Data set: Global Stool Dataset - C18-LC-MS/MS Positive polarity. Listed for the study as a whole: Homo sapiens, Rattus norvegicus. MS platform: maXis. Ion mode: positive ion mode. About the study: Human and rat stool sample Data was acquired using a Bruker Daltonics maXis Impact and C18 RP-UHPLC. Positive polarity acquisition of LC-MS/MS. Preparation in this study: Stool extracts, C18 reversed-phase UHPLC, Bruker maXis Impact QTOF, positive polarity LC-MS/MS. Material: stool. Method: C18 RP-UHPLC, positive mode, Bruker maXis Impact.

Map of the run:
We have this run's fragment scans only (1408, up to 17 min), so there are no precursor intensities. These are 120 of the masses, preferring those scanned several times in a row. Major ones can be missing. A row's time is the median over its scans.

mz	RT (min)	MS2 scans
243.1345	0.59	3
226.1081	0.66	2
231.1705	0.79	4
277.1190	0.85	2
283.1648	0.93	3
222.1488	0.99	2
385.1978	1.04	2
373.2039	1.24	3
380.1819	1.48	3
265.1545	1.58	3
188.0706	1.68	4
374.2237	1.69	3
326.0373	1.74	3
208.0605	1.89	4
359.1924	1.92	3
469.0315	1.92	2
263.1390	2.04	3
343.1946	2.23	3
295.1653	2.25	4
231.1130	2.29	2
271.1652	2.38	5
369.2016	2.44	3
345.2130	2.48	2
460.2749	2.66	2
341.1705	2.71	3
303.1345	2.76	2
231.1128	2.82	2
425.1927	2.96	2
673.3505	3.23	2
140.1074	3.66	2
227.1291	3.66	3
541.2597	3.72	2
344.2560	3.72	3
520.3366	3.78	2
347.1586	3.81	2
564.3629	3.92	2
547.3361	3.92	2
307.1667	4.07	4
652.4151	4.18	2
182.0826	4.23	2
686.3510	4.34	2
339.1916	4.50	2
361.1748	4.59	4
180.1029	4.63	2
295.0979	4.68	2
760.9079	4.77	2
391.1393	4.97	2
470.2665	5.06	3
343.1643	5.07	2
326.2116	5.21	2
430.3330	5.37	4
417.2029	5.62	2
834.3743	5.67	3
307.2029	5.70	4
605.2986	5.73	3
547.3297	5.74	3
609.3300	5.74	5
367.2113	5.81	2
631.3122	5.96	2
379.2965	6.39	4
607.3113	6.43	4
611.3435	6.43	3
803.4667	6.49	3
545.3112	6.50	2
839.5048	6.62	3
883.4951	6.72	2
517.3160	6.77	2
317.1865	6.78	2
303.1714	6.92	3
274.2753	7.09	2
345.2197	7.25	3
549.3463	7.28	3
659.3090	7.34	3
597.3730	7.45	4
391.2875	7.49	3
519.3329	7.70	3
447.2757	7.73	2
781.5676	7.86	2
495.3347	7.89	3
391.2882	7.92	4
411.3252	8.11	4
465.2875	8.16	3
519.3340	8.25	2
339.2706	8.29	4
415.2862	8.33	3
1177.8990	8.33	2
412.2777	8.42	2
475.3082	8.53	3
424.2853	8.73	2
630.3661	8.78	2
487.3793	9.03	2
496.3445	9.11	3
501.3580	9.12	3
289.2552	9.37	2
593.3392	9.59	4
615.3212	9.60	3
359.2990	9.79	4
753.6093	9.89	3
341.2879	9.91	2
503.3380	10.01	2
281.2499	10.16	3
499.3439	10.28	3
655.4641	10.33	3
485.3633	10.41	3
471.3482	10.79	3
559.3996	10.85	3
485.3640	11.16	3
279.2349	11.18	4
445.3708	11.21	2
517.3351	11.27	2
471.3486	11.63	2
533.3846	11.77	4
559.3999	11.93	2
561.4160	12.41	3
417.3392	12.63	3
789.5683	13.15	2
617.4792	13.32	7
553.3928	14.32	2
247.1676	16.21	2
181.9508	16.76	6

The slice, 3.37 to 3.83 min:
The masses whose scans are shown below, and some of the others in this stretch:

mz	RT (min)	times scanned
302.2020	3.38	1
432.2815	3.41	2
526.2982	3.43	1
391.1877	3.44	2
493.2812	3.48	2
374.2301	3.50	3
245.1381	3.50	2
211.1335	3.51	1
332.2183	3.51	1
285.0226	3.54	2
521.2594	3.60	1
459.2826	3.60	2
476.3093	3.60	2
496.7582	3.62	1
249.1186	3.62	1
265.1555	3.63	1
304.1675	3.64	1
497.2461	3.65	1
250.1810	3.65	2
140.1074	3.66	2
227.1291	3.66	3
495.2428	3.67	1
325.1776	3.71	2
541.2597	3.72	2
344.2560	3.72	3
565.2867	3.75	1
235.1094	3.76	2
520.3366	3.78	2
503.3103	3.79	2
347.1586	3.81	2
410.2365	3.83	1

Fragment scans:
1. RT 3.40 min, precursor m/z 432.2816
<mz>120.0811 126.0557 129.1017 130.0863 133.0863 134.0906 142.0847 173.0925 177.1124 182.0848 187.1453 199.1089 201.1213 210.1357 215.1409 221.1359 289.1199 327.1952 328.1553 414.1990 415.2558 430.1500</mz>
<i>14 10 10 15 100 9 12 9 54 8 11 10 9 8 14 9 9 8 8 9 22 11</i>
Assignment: [M+NH4]+ of C18H38O10, probably Nonaethylene glycol, OCCOCCOCCOCCOCCOCCOCCOCCOCCO. Confidence 0.80. Class: Organooxygen compounds. This scan alone may not settle the call.
Candidates for C18H38O10 [M+NH4]+, with the chance of each: Nonaethylene glycol, OCCOCCOCCOCCOCCOCCOCCOCCOCCO: 0.80; something else: 0.20
Fragment ions: 415.2558 = C18H39O10+ (NH3 lost); 221.1359 = C17H17+; 210.1357 = C8H20NO5+; 177.1124 = C8H17O4+ (*CCOCCOCCOCCO); 133.0863 = C6H13O3+ (*CCOCCOCCO)

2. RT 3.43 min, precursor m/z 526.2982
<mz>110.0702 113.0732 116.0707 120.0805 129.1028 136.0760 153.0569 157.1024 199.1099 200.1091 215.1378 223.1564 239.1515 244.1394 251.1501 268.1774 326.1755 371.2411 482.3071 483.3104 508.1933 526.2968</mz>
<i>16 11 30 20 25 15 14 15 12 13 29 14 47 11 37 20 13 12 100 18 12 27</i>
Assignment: Mass differences fit CO2 to 482.3071. Fragments with one fitting formula: 116.0707 C5H10NO2+, 113.0732 C5H9N2O+. No confident formula. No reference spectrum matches.

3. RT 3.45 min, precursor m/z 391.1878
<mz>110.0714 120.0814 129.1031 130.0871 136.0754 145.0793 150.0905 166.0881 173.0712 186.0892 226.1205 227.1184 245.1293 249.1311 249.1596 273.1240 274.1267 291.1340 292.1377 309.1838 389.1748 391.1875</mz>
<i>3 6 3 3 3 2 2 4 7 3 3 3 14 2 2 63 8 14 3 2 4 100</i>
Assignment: Mass differences fit C6H10O4 to 245.1293. Tentative formulas, best first: C20H27N2O6+, score 0.19. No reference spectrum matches.

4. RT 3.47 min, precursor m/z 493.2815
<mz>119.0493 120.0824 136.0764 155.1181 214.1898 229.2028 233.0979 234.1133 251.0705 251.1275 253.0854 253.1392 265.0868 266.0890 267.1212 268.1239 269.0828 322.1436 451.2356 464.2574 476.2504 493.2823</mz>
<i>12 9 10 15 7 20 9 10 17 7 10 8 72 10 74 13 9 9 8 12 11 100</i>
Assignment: C28H37N4O4+; most likely C28H36N4O4 as [M+H]+. No structure assigned. This scan alone may not settle the call. Confidence 0.87.
Candidates for C28H36N4O4 [M+H]+, with the chance of each: O=C1C2c3cc(ccc3OC2c2ccc(O)cc2)C2CC(O)=NCCCN1CCCCNCCCN2: 0.22; O=C1CC2NCCCNCCCCN(CCCN1)C(=O)C=Cc1ccc(O)c(c1)Oc1ccc2cc1: 0.12; O=C1CC2NCCCNCCCCN(CCCN1)C(=O)C1c3c(cccc32)OC1c1ccc(O)cc1: 0.12; something else: 0.54
Fragment ions: 493.2823 = precursor; 464.2574 = C27H34N3O4+ (CH3N lost); 451.2356 = C25H31N4O4+ (C3H6 lost); 322.1436 = C20H20NO3+; 267.1212 = C21H15+; 265.0868 = C17H13O3+; 253.0854 = C16H13O3+; 251.1275 = C14H19O4+; 251.0705 = C16H11O3+; 234.1133 = C13H16NO3+; 233.0979 = C17H13O+; 229.2028 = C11H25N4O+; 155.1181 = C8H15N2O+; 136.0764 = C8H10NO+; 120.0824 = C8H10N+; 119.0493 = C8H7O+

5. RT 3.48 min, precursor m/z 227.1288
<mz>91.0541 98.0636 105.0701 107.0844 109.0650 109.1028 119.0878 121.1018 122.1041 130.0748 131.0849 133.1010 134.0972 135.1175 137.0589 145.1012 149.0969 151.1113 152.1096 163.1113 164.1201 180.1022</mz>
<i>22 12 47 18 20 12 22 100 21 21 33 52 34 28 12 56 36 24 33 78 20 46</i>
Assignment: The ion is C12H19O4+. Confidence 1.00.
Fragment ions: 163.1113 = C11H15O+ (CH2O2 + H2O lost); 151.1113 = C10H15O+ (C2H4O3 lost); 149.0969 = C10H13O+ (C2H6O3 lost); 145.1012 = C11H13+; 137.0589 = C8H9O2+ (C4H10O2 lost); 135.1175 = C10H15+ (C2H4O4 lost); 133.1010 = C10H13+ (C2H6O4 lost); 131.0849 = C10H11+; 121.1018 = C9H13+; 119.0878 = C9H11+; 109.1028 = C8H13+; 109.0650 = C7H9O+; 107.0844 = C8H11+; 105.0701 = C8H9+; 91.0541 = C7H7+

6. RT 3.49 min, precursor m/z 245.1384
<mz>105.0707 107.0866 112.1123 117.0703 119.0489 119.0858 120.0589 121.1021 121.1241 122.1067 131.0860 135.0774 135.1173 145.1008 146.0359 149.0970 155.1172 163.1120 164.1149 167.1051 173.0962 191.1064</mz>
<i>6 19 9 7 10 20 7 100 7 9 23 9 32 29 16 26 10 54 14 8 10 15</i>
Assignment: C12H21O5+; most likely C12H20O5 as [M+H]+. No structure assigned. Confidence 0.86.
Fragment ions: 191.1064 = C12H15O2+ (3 H2O lost); 173.0962 = C12H13O+; 163.1120 = C11H15O+; 149.0970 = C10H13O+; 145.1008 = C11H13+; 135.1173 = C10H15+; 131.0860 = C10H11+; 121.1021 = C9H13+; 119.0858 = C9H11+; 119.0489 = C8H7O+; 117.0703 = C9H9+; 107.0866 = C8H11+; 105.0707 = C8H9+

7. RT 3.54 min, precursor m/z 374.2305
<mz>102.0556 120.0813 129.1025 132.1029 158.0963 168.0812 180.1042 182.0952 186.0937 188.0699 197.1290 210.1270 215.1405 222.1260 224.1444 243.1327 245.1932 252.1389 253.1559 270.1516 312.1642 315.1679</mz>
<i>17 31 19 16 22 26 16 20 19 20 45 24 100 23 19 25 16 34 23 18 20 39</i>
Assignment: C17H32N3O6+; most likely C17H31N3O6 as [M+H]+. No structure assigned. This scan alone may not settle the call. Confidence 0.79.
Fragment ions: 253.1559 = C13H21N2O3+; 243.1327 = C11H19N2O4+; 224.1444 = C16H18N+; 215.1405 = C10H19N2O3+; 197.1290 = C10H17N2O2+; 186.0937 = C12H12NO+; 168.0812 = C12H10N+; 158.0963 = C11H12N+; 132.1029 = C6H14NO2+; 129.1025 = C6H13N2O+; 120.0813 = C8H10N+; 102.0556 = C4H8NO2+

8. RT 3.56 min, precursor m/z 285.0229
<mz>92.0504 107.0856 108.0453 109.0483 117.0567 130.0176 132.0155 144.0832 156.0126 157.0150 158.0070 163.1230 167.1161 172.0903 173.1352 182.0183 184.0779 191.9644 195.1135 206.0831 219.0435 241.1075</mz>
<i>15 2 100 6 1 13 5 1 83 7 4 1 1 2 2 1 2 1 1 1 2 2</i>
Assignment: [M+H]+ of C10H9ClN4O2S, probably Sulfachloropyridazine, Nc1ccc(S(=O)(=O)Nc2ccc(Cl)nn2)cc1. Confidence 0.89.
Candidates for C10H9ClN4O2S [M+H]+, with the chance of each: Sulfachloropyridazine, Nc1ccc(S(=O)(=O)Nc2ccc(Cl)nn2)cc1: 0.89; Sulfaclozine, Nc1ccc(S(=O)(=O)Nc2cncc(Cl)n2)cc1: 0.04; something else: 0.07
Fragment ions: 156.0126 = C6H6NO2S+ (*S(=O)(=O)c1ccc(N)cc1); 130.0176 = C4H5ClN3+ (*Nc1ccc(Cl)nn1); 108.0453 = C6H6NO+; 92.0504 = C6H6N+ (*c1ccc(N)cc1)

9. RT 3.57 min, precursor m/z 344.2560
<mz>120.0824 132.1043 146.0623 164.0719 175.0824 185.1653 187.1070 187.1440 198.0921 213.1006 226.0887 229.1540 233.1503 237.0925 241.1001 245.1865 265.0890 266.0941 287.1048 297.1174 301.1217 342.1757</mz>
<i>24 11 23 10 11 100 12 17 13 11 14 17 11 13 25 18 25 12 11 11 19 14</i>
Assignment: The ion is C17H34N3O4+. This scan alone may not settle the call. Confidence 0.93.
Candidates for C17H33N3O4 [M+H]+, with the chance of each: Val-Ile-Ile, CCC(C)C(NC(=O)C(NC(=O)C(N)C(C)C)C(C)CC)C(=O)O: 0.17; Val-Leu-Ile, CCC(C)C(NC(=O)C(CC(C)C)NC(=O)C(N)C(C)C)C(=O)O: 0.12; Val-Ile-Leu, CCC(C)C(NC(=O)C(N)C(C)C)C(=O)NC(CC(C)C)C(=O)O: 0.05; something else: 0.66
Fragment ions: 245.1865 = C12H25N2O3+ (C5H9NO lost); 233.1503 = C10H21N2O4+; 229.1540 = C11H21N2O3+; 187.1440 = C9H19N2O2+; 187.1070 = C8H15N2O3+; 185.1653 = C10H21N2O+; 164.0719 = C9H10NO2+; 146.0623 = C9H8NO+; 132.1043 = C6H14NO2+; 120.0824 = C8H10N+

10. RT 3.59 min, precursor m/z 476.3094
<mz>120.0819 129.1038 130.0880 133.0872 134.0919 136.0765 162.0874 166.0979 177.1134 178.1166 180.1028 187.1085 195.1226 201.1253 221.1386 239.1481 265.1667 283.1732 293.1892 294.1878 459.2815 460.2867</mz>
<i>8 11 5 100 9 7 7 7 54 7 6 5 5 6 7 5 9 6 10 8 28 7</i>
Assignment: [M+NH4]+ of C20H42O11, probably decaethylene glycol, OCCOCCOCCOCCOCCOCCOCCOCCOCCOCCO. Confidence 0.80. Class: Organooxygen compounds.
Candidates for C20H42O11 [M+NH4]+, with the chance of each: decaethylene glycol, OCCOCCOCCOCCOCCOCCOCCOCCOCCOCCO: 0.80; something else: 0.20
Fragment ions: 459.2815 = C20H43O11+ (NH3 lost); 239.1481 = C10H23O6+ (*OCCOCCOCCOCCOCCO); 221.1386 = C10H21O5+ (*CCOCCOCCOCCOCCO); 195.1226 = C8H19O5+ (*OCCOCCOCCOCCO); 177.1134 = C8H17O4+ (*CCOCCOCCOCCO); 133.0872 = C6H13O3+ (*CCOCCOCCO)

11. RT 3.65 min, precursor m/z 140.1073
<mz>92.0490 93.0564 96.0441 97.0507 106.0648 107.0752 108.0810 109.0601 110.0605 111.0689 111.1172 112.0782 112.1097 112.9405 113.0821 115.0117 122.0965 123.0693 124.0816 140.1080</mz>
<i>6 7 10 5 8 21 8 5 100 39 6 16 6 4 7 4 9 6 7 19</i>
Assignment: The ion is C8H14NO+. Confidence 1.00.
Fragment ions: 140.1080 = precursor; 122.0965 = C8H12N+ (H2O lost); 112.0782 = C6H10NO+ (C2H4 lost); 110.0605 = C6H8NO+ (C2H6 lost); 106.0648 = C7H8N+; 96.0441 = C5H6NO+ (C3H8 lost); 92.0490 = C6H6N+

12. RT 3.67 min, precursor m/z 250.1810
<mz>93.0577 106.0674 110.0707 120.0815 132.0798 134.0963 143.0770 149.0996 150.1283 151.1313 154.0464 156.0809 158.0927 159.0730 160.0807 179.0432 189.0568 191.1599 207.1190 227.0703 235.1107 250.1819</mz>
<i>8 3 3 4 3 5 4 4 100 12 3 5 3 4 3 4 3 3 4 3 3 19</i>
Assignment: Tentative composition C15H24NO2+. Confidence 0.57.
Fragment ions: 250.1819 = precursor; 150.1283 = C10H16N+; 134.0963 = C9H12N+

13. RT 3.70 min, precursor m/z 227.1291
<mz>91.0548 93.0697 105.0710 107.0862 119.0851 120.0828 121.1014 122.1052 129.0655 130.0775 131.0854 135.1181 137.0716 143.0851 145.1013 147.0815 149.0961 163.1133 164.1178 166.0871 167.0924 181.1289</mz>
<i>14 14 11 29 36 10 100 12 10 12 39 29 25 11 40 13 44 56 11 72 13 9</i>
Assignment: C12H19O4+; most likely C12H18O4 as [M+H]+. No structure assigned. Confidence 0.88.
Candidates for C12H18O4 [M+H]+, with the chance of each: 12-hydroxyjasmonic acid, O=C(O)CC1CCC(=O)C1CC=CCCO: 0.15; 5-[4-(5-oxooxolan-2-yl)butyl]oxolan-2-one, O=C1CCC(CCCCC2CCC(=O)O2)O1: 0.10; 3-(2-oxo-1-oxaspiro[4.5]decan-4-yl)propanoic acid, O=C(O)CCC1CC(=O)OC12CCCCC2: 0.03; something else: 0.72
Fragment ions: 163.1133 = C11H15O+ (CH2O2 + H2O lost); 149.0961 = C10H13O+ (C2H6O3 lost); 147.0815 = C10H11O+; 145.1013 = C11H13+; 143.0851 = C11H11+; 135.1181 = C10H15+ (C2H4O4 lost); 131.0854 = C10H11+; 121.1014 = C9H13+; 119.0851 = C9H11+; 107.0862 = C8H11+; 105.0710 = C8H9+; 93.0697 = C7H9+; 91.0548 = C7H7+

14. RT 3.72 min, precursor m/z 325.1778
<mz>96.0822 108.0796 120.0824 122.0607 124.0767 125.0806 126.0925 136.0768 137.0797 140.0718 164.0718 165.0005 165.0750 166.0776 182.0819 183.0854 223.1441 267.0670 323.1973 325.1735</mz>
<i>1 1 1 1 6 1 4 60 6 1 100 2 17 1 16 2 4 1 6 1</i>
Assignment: Tentative composition C16H25N2O5+. This spectrum alone may not be enough to confirm it. Confidence 0.67.
Fragment ions: 182.0819 = C9H12NO3+; 164.0718 = C9H10NO2+; 136.0768 = C8H10NO+; 124.0767 = C7H10NO+

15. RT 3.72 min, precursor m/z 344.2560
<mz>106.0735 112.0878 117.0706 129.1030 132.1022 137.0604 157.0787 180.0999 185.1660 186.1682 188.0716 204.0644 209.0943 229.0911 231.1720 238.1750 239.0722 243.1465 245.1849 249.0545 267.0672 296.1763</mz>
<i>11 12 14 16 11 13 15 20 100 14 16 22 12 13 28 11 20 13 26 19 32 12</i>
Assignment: Tentative composition C17H34N3O4+. This scan alone may not settle the call. Confidence 0.83.
Candidates for C17H33N3O4 [M+H]+, with the chance of each: Val-Ile-Ile, CCC(C)C(NC(=O)C(NC(=O)C(N)C(C)C)C(C)CC)C(=O)O: 0.10; Val-Ile-Leu, CCC(C)C(NC(=O)C(N)C(C)C)C(=O)NC(CC(C)C)C(=O)O: 0.06; Ile-Val-Leu, CCC(C)C(N)C(=O)NC(C(=O)NC(CC(C)C)C(=O)O)C(C)C: 0.04; Val-Leu-Ile, CCC(C)C(NC(=O)C(CC(C)C)NC(=O)C(N)C(C)C)C(=O)O: 0.04; Ile-Val-Ile, CCC(C)C(N)C(=O)NC(C(=O)NC(C(=O)O)C(C)CC)C(C)C: 0.03; something else: 0.73
Fragment ions: 245.1849 = C12H25N2O3+ (C5H9NO lost); 238.1750 = C9H24N3O4+; 231.1720 = C11H23N2O3+; 188.0716 = C11H10NO2+; 185.1660 = C10H21N2O+; 157.0787 = C10H9N2+; 137.0604 = C8H9O2+; 132.1022 = C6H14NO2+; 129.1030 = C6H13N2O+; 117.0706 = C9H9+; 112.0878 = C5H10N3+

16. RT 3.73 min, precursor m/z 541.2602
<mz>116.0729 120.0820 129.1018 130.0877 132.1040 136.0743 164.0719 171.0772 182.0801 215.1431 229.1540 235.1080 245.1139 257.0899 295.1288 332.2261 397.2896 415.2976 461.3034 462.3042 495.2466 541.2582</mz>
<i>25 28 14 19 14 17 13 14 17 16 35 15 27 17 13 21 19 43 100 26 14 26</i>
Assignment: Mass differences fit SO3 to 461.3034. Fragments with one fitting formula: 116.0729 C5H10NO2+. No confident formula. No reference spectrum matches.

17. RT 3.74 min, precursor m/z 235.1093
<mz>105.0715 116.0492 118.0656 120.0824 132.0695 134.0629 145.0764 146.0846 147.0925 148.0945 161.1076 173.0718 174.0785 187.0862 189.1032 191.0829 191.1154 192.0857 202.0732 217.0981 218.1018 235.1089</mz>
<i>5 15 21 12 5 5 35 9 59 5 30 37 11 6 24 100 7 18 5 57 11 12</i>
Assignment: The ion is C12H15N2O3+. Confidence 1.00.
Fragment ions: 235.1089 = precursor; 217.0981 = C12H13N2O2+ (H2O lost); 191.0829 = C10H11N2O2+ (C2H4O lost); 189.1032 = C11H13N2O+ (CH2O2 lost); 187.0862 = C11H11N2O+ (CH4O2 lost); 173.0718 = C10H9N2O+ (C2H6O2 lost); 161.1076 = C10H13N2+ (C2H2O3 lost); 147.0925 = C9H11N2+ (C3H4O3 lost); 145.0764 = C9H9N2+ (C3H6O3 lost); 120.0824 = C8H10N+; 118.0656 = C8H8N+; 116.0492 = C8H6N+; 105.0715 = C8H9+

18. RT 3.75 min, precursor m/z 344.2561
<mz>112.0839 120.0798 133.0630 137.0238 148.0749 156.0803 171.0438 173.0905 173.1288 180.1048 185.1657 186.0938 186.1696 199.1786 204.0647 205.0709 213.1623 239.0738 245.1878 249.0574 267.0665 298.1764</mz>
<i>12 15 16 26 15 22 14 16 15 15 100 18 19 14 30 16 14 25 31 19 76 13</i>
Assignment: Tentative composition C17H34N3O4+. This scan alone may not settle the call.

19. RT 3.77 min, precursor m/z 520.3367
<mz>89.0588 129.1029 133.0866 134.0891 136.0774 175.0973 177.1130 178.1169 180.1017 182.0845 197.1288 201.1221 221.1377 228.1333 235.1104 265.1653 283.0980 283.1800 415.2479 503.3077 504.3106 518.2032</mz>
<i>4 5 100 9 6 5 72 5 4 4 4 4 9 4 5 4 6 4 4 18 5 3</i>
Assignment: [M+NH4]+ of C22H46O12, probably undecaethylene glycol, OCCOCCOCCOCCOCCOCCOCCOCCOCCOCCOCCO. Confidence 0.88.
Candidates for C22H46O12 [M+NH4]+, with the chance of each: undecaethylene glycol, OCCOCCOCCOCCOCCOCCOCCOCCOCCOCCOCCO: 0.88; something else: 0.12
Fragment ions: 503.3077 = C22H47O12+ (NH3 lost); 265.1653 = C12H25O6+ (*CCOCCOCCOCCOCCOCCO); 221.1377 = C10H21O5+ (*CCOCCOCCOCCOCCO); 177.1130 = C8H17O4+ (*CCOCCOCCOCCO); 175.0973 = C8H15O4+; 133.0866 = C6H13O3+ (*CCOCCOCCO); 89.0588 = C4H9O2+ (*CCOCCO)

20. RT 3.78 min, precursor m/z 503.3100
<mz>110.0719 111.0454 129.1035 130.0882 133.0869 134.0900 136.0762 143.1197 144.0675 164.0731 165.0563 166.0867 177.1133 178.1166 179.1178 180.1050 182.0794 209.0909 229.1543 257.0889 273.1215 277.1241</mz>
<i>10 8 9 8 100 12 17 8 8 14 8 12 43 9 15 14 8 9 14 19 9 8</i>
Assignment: Comes out with scan 19, and together they fit one molecule, C22H46O12, as [M+NH4]+ there and [M+H]+ here. So this ion is probably C22H47O12+.
Fragment ions: 273.1215 = C9H21O9+; 257.0889 = C8H17O9+; 177.1133 = C8H17O4+; 165.0563 = C9H9O3+; 133.0869 = C6H13O3+; 111.0454 = C6H7O2+

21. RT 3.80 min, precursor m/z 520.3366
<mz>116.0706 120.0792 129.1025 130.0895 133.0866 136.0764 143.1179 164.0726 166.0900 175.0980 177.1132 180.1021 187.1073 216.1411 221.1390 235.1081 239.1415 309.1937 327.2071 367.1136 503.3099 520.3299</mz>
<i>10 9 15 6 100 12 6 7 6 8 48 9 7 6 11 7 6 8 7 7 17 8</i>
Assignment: [M+NH4]+ of C22H46O12, probably undecaethylene glycol, OCCOCCOCCOCCOCCOCCOCCOCCOCCOCCOCCO. Confidence 0.85.
Candidates for C22H46O12 [M+NH4]+, with the chance of each: undecaethylene glycol, OCCOCCOCCOCCOCCOCCOCCOCCOCCOCCOCCO: 0.85; something else: 0.15
Fragment ions: 520.3299 = precursor; 503.3099 = C22H47O12+ (NH3 lost); 327.2071 = C14H31O8+ (*OCCOCCOCCOCCOCCOCCOCCO); 221.1390 = C10H21O5+ (*CCOCCOCCOCCOCCO); 216.1411 = C14H18NO+; 177.1132 = C8H17O4+ (*CCOCCOCCOCCO); 175.0980 = C8H15O4+; 164.0726 = C9H10NO2+; 133.0866 = C6H13O3+ (*CCOCCOCCO)

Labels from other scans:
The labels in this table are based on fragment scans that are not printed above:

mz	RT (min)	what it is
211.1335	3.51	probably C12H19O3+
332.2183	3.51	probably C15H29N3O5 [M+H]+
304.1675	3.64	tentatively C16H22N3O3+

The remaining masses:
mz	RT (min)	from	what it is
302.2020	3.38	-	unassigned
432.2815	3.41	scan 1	likely Nonaethylene glycol, C18H38O10 [M+NH4]+, usually a lab contaminant
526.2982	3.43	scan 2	unassigned
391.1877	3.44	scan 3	unassigned
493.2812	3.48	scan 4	probably C28H36N4O4 [M+H]+
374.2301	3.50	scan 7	probably C17H31N3O6 [M+H]+
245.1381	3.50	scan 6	probably C12H20O5 [M+H]+
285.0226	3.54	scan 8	likely Sulfachloropyridazine, C10H9ClN4O2S [M+H]+, often an added standard
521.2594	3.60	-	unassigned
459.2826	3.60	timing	probably [M+H]+ of the molecule that gives 476.3093 (likely decaethylene glycol), usually a lab contaminant
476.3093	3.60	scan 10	likely decaethylene glycol, C20H42O11 [M+NH4]+, usually a lab contaminant
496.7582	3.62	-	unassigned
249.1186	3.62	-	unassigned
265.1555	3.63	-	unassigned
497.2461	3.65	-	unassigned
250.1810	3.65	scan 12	tentatively C15H24NO2+
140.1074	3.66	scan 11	C8H14NO+
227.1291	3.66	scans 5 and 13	probably C12H18O4 [M+H]+
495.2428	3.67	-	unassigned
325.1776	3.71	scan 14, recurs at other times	tentatively C16H25N2O5+ (perhaps background, or a peak's tail)
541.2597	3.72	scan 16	unassigned
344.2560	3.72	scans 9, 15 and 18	probably C17H34N3O4+
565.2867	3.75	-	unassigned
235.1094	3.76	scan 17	C12H15N2O3+
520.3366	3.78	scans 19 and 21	likely undecaethylene glycol, C22H46O12 [M+NH4]+, usually a lab contaminant
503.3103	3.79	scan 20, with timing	probably [M+H]+ of the molecule that gives 520.3366 (likely undecaethylene glycol), usually a lab contaminant
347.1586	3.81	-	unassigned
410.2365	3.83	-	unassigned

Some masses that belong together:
- At 3.60 min, 2 masses probably come from one molecule, likely decaethylene glycol (C20H42O11), usually a lab contaminant: 476.3093 [M+NH4]+ and 459.2826 [M+H]+.
- At 3.78 min, 2 masses probably come from one molecule, likely undecaethylene glycol (C22H46O12), usually a lab contaminant: 520.3366 [M+NH4]+ and 503.3103 [M+H]+.